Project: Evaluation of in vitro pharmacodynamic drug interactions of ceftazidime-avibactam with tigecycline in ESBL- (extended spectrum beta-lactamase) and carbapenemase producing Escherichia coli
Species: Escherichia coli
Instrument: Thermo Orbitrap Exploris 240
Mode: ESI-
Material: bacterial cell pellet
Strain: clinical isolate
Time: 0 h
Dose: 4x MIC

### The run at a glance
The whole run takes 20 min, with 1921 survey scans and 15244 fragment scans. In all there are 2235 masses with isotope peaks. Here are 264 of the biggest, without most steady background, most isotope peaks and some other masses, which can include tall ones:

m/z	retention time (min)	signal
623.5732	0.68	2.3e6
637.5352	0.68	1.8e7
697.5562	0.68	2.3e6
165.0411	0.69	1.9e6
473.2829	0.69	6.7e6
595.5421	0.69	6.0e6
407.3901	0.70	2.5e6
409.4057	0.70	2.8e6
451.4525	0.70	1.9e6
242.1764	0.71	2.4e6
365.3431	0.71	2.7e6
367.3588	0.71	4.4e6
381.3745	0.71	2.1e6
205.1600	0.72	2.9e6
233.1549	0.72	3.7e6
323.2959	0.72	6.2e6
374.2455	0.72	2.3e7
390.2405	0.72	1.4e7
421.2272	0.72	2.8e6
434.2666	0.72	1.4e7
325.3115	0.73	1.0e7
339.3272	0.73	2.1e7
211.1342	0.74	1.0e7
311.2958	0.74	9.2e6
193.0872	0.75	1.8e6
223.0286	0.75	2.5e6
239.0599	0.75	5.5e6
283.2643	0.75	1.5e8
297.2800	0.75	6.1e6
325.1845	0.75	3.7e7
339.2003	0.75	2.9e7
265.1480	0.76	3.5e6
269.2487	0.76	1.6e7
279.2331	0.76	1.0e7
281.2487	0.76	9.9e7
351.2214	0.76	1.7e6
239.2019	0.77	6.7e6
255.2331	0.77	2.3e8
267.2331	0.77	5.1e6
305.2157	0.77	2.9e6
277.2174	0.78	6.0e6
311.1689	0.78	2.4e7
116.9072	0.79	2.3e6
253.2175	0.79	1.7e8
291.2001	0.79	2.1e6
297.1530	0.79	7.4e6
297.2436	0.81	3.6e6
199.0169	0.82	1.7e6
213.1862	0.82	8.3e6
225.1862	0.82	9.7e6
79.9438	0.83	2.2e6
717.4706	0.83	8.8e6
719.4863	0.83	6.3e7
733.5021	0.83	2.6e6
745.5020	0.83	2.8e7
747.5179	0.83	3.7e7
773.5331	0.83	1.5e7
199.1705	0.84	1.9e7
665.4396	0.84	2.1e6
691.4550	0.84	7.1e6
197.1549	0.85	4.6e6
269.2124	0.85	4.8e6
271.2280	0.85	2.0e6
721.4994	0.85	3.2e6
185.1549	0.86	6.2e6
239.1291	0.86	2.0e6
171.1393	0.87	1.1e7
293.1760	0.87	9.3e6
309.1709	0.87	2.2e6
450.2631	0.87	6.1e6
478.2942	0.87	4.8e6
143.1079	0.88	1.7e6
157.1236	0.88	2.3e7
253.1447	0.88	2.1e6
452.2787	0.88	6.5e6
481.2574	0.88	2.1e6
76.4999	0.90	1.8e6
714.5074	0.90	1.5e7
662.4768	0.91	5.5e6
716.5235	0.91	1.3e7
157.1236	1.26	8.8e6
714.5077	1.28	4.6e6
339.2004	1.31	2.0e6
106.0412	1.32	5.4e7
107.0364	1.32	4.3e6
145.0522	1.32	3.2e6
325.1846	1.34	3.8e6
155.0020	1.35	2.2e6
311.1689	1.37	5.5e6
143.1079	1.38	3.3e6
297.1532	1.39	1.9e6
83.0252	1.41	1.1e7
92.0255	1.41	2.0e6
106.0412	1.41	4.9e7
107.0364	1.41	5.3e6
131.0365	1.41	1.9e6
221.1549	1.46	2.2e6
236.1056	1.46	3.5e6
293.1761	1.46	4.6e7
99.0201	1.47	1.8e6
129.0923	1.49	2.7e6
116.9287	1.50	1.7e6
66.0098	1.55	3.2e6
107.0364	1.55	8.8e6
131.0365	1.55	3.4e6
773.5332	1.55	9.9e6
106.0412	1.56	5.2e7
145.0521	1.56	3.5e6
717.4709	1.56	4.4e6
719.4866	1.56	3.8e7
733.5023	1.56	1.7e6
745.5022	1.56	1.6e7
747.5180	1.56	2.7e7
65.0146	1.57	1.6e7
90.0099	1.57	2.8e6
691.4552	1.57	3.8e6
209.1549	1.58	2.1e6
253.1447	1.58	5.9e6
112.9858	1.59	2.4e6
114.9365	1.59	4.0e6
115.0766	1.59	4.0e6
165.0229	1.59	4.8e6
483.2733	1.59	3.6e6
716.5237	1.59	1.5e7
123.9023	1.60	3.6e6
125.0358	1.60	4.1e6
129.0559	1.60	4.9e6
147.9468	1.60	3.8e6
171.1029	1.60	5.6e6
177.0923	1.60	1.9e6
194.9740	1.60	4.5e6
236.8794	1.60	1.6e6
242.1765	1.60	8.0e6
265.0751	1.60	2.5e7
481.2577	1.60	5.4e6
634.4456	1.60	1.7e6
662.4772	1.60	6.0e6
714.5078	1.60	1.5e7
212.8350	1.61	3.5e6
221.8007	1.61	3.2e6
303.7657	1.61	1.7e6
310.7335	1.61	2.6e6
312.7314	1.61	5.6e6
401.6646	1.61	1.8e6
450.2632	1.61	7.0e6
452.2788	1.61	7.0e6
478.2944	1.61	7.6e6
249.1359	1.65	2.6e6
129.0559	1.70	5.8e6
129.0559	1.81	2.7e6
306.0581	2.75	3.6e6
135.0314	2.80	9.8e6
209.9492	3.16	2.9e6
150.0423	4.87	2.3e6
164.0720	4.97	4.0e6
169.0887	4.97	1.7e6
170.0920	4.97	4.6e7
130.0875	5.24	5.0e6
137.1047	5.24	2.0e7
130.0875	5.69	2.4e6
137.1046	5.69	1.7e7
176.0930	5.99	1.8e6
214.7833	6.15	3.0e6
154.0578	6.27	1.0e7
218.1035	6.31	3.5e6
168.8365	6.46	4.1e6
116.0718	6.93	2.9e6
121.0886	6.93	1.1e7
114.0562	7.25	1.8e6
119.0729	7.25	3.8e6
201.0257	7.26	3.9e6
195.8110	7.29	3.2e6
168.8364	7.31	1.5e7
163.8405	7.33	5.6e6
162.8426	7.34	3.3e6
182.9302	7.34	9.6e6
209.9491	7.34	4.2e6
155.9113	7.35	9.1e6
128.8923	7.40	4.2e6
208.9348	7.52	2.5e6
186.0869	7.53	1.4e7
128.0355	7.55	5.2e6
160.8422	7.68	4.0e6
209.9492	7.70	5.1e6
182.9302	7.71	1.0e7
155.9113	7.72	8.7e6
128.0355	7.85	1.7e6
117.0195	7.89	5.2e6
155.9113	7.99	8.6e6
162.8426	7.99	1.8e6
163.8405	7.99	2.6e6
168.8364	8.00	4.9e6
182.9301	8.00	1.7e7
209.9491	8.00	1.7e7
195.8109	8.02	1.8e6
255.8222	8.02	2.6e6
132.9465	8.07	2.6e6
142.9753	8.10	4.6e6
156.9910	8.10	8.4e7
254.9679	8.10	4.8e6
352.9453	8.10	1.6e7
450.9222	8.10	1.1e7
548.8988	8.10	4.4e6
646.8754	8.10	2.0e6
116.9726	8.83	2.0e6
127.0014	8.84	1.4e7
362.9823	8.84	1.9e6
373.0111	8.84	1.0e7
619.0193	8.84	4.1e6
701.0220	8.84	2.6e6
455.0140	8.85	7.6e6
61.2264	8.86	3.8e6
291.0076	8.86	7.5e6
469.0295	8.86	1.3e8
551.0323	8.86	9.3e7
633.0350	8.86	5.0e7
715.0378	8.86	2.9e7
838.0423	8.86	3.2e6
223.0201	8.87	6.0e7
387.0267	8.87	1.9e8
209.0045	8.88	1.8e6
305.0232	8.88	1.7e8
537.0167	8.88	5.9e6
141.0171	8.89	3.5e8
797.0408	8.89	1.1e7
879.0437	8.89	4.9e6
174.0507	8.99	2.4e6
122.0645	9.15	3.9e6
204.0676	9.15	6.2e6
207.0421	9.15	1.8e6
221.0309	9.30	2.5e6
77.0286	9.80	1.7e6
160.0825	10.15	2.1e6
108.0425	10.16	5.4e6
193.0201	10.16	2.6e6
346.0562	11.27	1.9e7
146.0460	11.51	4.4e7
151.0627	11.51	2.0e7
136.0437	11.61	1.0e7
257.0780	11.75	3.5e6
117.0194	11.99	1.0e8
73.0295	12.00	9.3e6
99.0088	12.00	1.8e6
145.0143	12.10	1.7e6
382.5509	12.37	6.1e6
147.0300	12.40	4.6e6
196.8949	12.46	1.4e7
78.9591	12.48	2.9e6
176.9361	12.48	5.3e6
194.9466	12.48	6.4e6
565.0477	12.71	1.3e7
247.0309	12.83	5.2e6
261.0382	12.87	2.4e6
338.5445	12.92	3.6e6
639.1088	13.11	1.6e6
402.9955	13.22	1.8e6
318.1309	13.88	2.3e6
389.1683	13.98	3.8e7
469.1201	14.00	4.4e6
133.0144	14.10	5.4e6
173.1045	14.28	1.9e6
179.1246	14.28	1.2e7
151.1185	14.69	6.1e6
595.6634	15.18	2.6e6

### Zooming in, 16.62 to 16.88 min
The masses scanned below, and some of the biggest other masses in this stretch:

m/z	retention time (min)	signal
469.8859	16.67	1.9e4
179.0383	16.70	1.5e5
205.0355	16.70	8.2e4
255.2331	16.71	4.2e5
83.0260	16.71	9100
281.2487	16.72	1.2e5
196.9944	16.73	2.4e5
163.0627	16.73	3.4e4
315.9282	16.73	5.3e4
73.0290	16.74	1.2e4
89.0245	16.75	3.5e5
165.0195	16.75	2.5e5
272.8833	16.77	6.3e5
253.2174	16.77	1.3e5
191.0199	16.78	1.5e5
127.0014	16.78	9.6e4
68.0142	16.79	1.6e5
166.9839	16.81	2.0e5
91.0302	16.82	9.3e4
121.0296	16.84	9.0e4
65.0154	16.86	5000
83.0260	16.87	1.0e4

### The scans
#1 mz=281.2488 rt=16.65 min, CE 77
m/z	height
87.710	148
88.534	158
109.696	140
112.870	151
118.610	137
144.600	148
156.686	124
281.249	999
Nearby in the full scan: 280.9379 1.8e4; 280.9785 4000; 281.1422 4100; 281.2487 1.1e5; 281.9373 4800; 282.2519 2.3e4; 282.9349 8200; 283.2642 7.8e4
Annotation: Ion formula C18H33O2-; adduct and structure open. This scan alone may not settle the call. Much of the strong signal is not assigned to this ion.

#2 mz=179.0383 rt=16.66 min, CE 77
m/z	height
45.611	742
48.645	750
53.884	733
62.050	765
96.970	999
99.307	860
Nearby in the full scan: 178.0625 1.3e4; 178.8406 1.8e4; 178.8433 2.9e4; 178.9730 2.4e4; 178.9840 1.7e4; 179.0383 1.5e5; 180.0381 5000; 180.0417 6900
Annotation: Ion formula probably C6H11O4S-. This scan alone may not settle the call. Much of the strong signal is not assigned to this ion.

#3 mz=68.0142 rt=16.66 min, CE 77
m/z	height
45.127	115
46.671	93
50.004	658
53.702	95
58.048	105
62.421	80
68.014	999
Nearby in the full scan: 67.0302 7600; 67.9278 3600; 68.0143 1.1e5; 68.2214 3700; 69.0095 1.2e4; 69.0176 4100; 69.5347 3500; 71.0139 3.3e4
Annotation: Ion C3H2NO-, likely [M-H]- of C3H3NO; structure open. This scan alone may not settle the call.
Peaks: 50.004: C3N- (H2O lost); 68.014: C3H2NO- precursor

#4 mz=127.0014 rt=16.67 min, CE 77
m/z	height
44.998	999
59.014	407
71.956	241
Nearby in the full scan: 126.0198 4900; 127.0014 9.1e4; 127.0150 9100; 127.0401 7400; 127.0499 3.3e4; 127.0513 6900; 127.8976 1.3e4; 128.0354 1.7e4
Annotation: Reads as salt cluster ion (C3H4O4Na-). This scan alone may not settle the call.

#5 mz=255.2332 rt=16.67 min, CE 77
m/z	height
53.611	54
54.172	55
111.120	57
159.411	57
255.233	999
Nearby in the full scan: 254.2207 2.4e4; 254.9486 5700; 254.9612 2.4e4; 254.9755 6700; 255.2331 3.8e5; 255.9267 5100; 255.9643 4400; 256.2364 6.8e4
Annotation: Ion formula C16H31O2-; adduct and structure open. This scan alone may not settle the call.

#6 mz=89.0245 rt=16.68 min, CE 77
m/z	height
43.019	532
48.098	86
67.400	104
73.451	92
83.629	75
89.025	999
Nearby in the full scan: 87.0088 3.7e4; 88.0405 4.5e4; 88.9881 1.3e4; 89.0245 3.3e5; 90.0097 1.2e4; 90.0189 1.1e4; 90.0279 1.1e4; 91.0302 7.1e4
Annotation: Ion formula C3H5O3-; adduct and structure open. This scan alone may not settle the call.
Peaks: 43.019: C2H3O- (CH2O2 lost); 89.025: C3H5O3- precursor

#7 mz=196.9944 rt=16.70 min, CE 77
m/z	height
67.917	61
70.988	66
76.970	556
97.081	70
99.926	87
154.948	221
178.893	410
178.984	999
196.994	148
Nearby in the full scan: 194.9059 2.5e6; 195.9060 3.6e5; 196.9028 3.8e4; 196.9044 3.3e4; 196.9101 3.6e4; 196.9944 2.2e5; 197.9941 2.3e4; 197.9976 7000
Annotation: Likely inorganic or metal-containing ion.

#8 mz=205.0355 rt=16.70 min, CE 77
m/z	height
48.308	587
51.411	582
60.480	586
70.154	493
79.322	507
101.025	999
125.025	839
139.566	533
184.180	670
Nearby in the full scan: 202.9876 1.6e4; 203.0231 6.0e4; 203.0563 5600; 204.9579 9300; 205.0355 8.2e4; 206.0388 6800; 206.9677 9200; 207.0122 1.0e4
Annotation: Ion C7H9O7-, likely [M-H]- of C7H10O7; structure open. Much of the strong signal is not assigned to this ion.

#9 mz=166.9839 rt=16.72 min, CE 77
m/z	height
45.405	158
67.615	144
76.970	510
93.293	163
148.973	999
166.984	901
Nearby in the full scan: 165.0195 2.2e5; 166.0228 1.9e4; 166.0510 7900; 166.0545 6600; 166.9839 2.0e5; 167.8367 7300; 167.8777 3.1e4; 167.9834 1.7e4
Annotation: Likely inorganic or metal-containing ion.

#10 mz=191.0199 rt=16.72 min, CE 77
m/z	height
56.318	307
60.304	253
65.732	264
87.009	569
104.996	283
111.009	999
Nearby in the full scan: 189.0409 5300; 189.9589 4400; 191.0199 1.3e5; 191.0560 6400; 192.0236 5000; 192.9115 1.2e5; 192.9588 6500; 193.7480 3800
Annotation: Tentatively Citric acid, O=C(O)CC(O)(CC(=O)O)C(=O)O or a related isomer (C6H8O7, [M-H]-).
Ranked candidates for C6H8O7 [M-H]-: Citric acid, O=C(O)CC(O)(CC(=O)O)C(=O)O 0.41; Glucaro-1,4-lactone, O=C1OC(C(O)C(=O)O)C(O)C1O 0.11; 4,5,6-trihydroxy-3-oxooxane-2-carboxylic acid, O=C(O)C1OC(O)C(O)C(O)C1=O 0.06; other 0.42
Peaks: 87.009: C3H3O3-; 111.009: C5H3O3- (CH4O4 lost)

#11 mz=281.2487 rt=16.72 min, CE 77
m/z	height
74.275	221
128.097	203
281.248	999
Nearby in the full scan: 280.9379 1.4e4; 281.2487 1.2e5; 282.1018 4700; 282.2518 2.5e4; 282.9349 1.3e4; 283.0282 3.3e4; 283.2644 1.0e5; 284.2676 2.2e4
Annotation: Ion formula C18H33O2-; adduct and structure open. This scan alone may not settle the call.

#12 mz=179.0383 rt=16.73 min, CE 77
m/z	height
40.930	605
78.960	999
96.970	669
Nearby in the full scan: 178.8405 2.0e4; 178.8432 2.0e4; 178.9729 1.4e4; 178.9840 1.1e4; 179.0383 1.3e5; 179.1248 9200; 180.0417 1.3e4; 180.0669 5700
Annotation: Likely inorganic or metal-containing ion.

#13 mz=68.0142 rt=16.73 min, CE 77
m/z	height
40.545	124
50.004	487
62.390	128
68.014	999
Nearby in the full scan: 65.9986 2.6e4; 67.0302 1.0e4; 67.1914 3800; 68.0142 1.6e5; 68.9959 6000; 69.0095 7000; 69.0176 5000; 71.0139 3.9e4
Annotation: Ion C3H2NO-, likely [M-H]- of C3H3NO; structure open. This scan alone may not settle the call.
Peaks: 50.004: C3N- (H2O lost); 68.014: C3H2NO- precursor

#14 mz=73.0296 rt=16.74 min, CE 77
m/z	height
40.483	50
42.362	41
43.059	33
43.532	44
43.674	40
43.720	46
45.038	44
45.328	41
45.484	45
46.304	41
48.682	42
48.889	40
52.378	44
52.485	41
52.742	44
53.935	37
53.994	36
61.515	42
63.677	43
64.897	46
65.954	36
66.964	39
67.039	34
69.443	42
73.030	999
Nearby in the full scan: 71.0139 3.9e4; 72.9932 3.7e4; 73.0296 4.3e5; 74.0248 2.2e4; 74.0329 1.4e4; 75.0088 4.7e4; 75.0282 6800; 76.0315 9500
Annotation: Ion formula C3H5O2-; adduct and structure open.

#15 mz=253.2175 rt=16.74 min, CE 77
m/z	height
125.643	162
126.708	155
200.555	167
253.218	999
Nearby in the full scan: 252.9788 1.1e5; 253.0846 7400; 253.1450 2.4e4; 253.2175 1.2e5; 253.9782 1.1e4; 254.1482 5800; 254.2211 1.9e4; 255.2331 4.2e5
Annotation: Ion formula C16H29O2-; adduct and structure open. This scan alone may not settle the call. The spectrum may be mixed.

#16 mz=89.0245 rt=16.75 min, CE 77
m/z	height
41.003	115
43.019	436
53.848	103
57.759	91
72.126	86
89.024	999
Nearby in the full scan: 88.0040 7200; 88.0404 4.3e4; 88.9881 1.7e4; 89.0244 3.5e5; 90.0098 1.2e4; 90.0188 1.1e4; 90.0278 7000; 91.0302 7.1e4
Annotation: Ion formula C3H5O3-; adduct and structure open.
Peaks: 41.003: C2HO- (CH4O2 lost); 43.019: C2H3O- (CH2O2 lost); 89.024: C3H5O3- precursor

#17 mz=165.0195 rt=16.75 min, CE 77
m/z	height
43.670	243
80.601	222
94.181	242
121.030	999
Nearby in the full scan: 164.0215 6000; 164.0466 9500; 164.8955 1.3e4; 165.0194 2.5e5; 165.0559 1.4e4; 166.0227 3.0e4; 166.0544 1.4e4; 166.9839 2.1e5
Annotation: Ion C8H5O4-, likely [M-H]- of C8H6O4; structure open. This scan alone may not settle the call.
Peaks: 121.030: C7H5O2- (CO2 lost)

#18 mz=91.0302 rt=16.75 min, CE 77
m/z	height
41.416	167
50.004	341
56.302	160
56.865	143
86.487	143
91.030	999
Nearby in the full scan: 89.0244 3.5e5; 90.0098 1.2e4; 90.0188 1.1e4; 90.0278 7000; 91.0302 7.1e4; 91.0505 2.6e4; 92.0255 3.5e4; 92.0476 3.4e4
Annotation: Ion formula C5H3N2-; adduct and structure open. This scan alone may not settle the call.

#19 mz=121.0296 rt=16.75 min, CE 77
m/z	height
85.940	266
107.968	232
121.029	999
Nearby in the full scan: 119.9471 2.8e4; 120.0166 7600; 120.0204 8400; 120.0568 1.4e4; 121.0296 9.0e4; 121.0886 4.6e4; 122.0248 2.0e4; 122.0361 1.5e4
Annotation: Ion formula C7H5O2-; adduct and structure open. This scan alone may not settle the call.

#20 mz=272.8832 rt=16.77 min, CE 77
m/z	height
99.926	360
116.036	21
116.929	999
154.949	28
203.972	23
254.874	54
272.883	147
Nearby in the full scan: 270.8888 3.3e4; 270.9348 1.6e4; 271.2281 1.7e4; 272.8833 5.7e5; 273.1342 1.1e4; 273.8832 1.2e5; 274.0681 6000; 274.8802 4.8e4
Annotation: Likely inorganic or metal-containing ion. This scan alone may not settle the call.

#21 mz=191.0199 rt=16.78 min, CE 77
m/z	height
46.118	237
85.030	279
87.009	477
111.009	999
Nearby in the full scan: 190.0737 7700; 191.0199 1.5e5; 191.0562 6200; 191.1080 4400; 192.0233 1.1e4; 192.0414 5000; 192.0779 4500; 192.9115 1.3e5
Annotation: Likely Citric acid, O=C(O)CC(O)(CC(=O)O)C(=O)O or a close isomer (C6H8O7, [M-H]-).
Ranked candidates for C6H8O7 [M-H]-: Citric acid, O=C(O)CC(O)(CC(=O)O)C(=O)O 0.45; other 0.55
Peaks: 85.030: C4H5O2-; 87.009: C3H3O3-; 111.009: C5H3O3- (CH4O4 lost)

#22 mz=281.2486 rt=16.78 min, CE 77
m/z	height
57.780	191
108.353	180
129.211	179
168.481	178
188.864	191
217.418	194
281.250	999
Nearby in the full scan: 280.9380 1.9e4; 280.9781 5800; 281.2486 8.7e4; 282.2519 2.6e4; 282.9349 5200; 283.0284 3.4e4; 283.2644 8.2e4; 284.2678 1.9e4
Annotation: Ion formula probably C18H33O2-. This scan alone may not settle the call.

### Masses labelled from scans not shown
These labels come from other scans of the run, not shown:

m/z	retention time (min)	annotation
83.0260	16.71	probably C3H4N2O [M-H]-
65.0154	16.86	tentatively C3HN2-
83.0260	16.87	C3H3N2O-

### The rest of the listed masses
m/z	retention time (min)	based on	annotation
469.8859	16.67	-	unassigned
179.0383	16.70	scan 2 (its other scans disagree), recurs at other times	tentatively C6H11O4S- (the spectrum may be mixed) (perhaps background, or a peak's tail)
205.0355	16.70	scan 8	probably C7H10O7 [M-H]- (the spectrum may be mixed)
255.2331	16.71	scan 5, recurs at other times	probably C16H31O2- (perhaps background, or a peak's tail)
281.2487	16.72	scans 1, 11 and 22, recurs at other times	probably C18H33O2- (the spectrum may be mixed) (perhaps background, or a peak's tail)
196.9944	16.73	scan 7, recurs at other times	probably an inorganic or metal-containing ion (perhaps background, or a peak's tail)
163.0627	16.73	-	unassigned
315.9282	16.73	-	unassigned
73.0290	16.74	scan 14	probably C3H5O2-
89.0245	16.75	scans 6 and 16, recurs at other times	probably C3H5O3- (perhaps background, or a peak's tail)
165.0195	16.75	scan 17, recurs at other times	probably C8H6O4 [M-H]- (perhaps background, or a peak's tail)
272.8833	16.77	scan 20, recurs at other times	probably an inorganic or metal-containing ion (perhaps background, or a peak's tail)
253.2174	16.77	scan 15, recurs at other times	probably C16H29O2- (the spectrum may be mixed) (perhaps background, or a peak's tail)
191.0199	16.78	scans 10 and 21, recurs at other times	likely Citric acid or an isomer, C6H8O7 [M-H]- (perhaps background, or a peak's tail)
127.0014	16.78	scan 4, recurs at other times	probably a salt cluster ion (perhaps background, or a peak's tail)
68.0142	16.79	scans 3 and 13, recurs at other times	probably C3H3NO [M-H]- (perhaps background, or a peak's tail)
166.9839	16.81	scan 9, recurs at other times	probably an inorganic or metal-containing ion (perhaps background, or a peak's tail)
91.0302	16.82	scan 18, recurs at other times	probably C5H3N2- (perhaps background, or a peak's tail)
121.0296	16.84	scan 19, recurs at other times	probably C7H5O2- (perhaps background, or a peak's tail)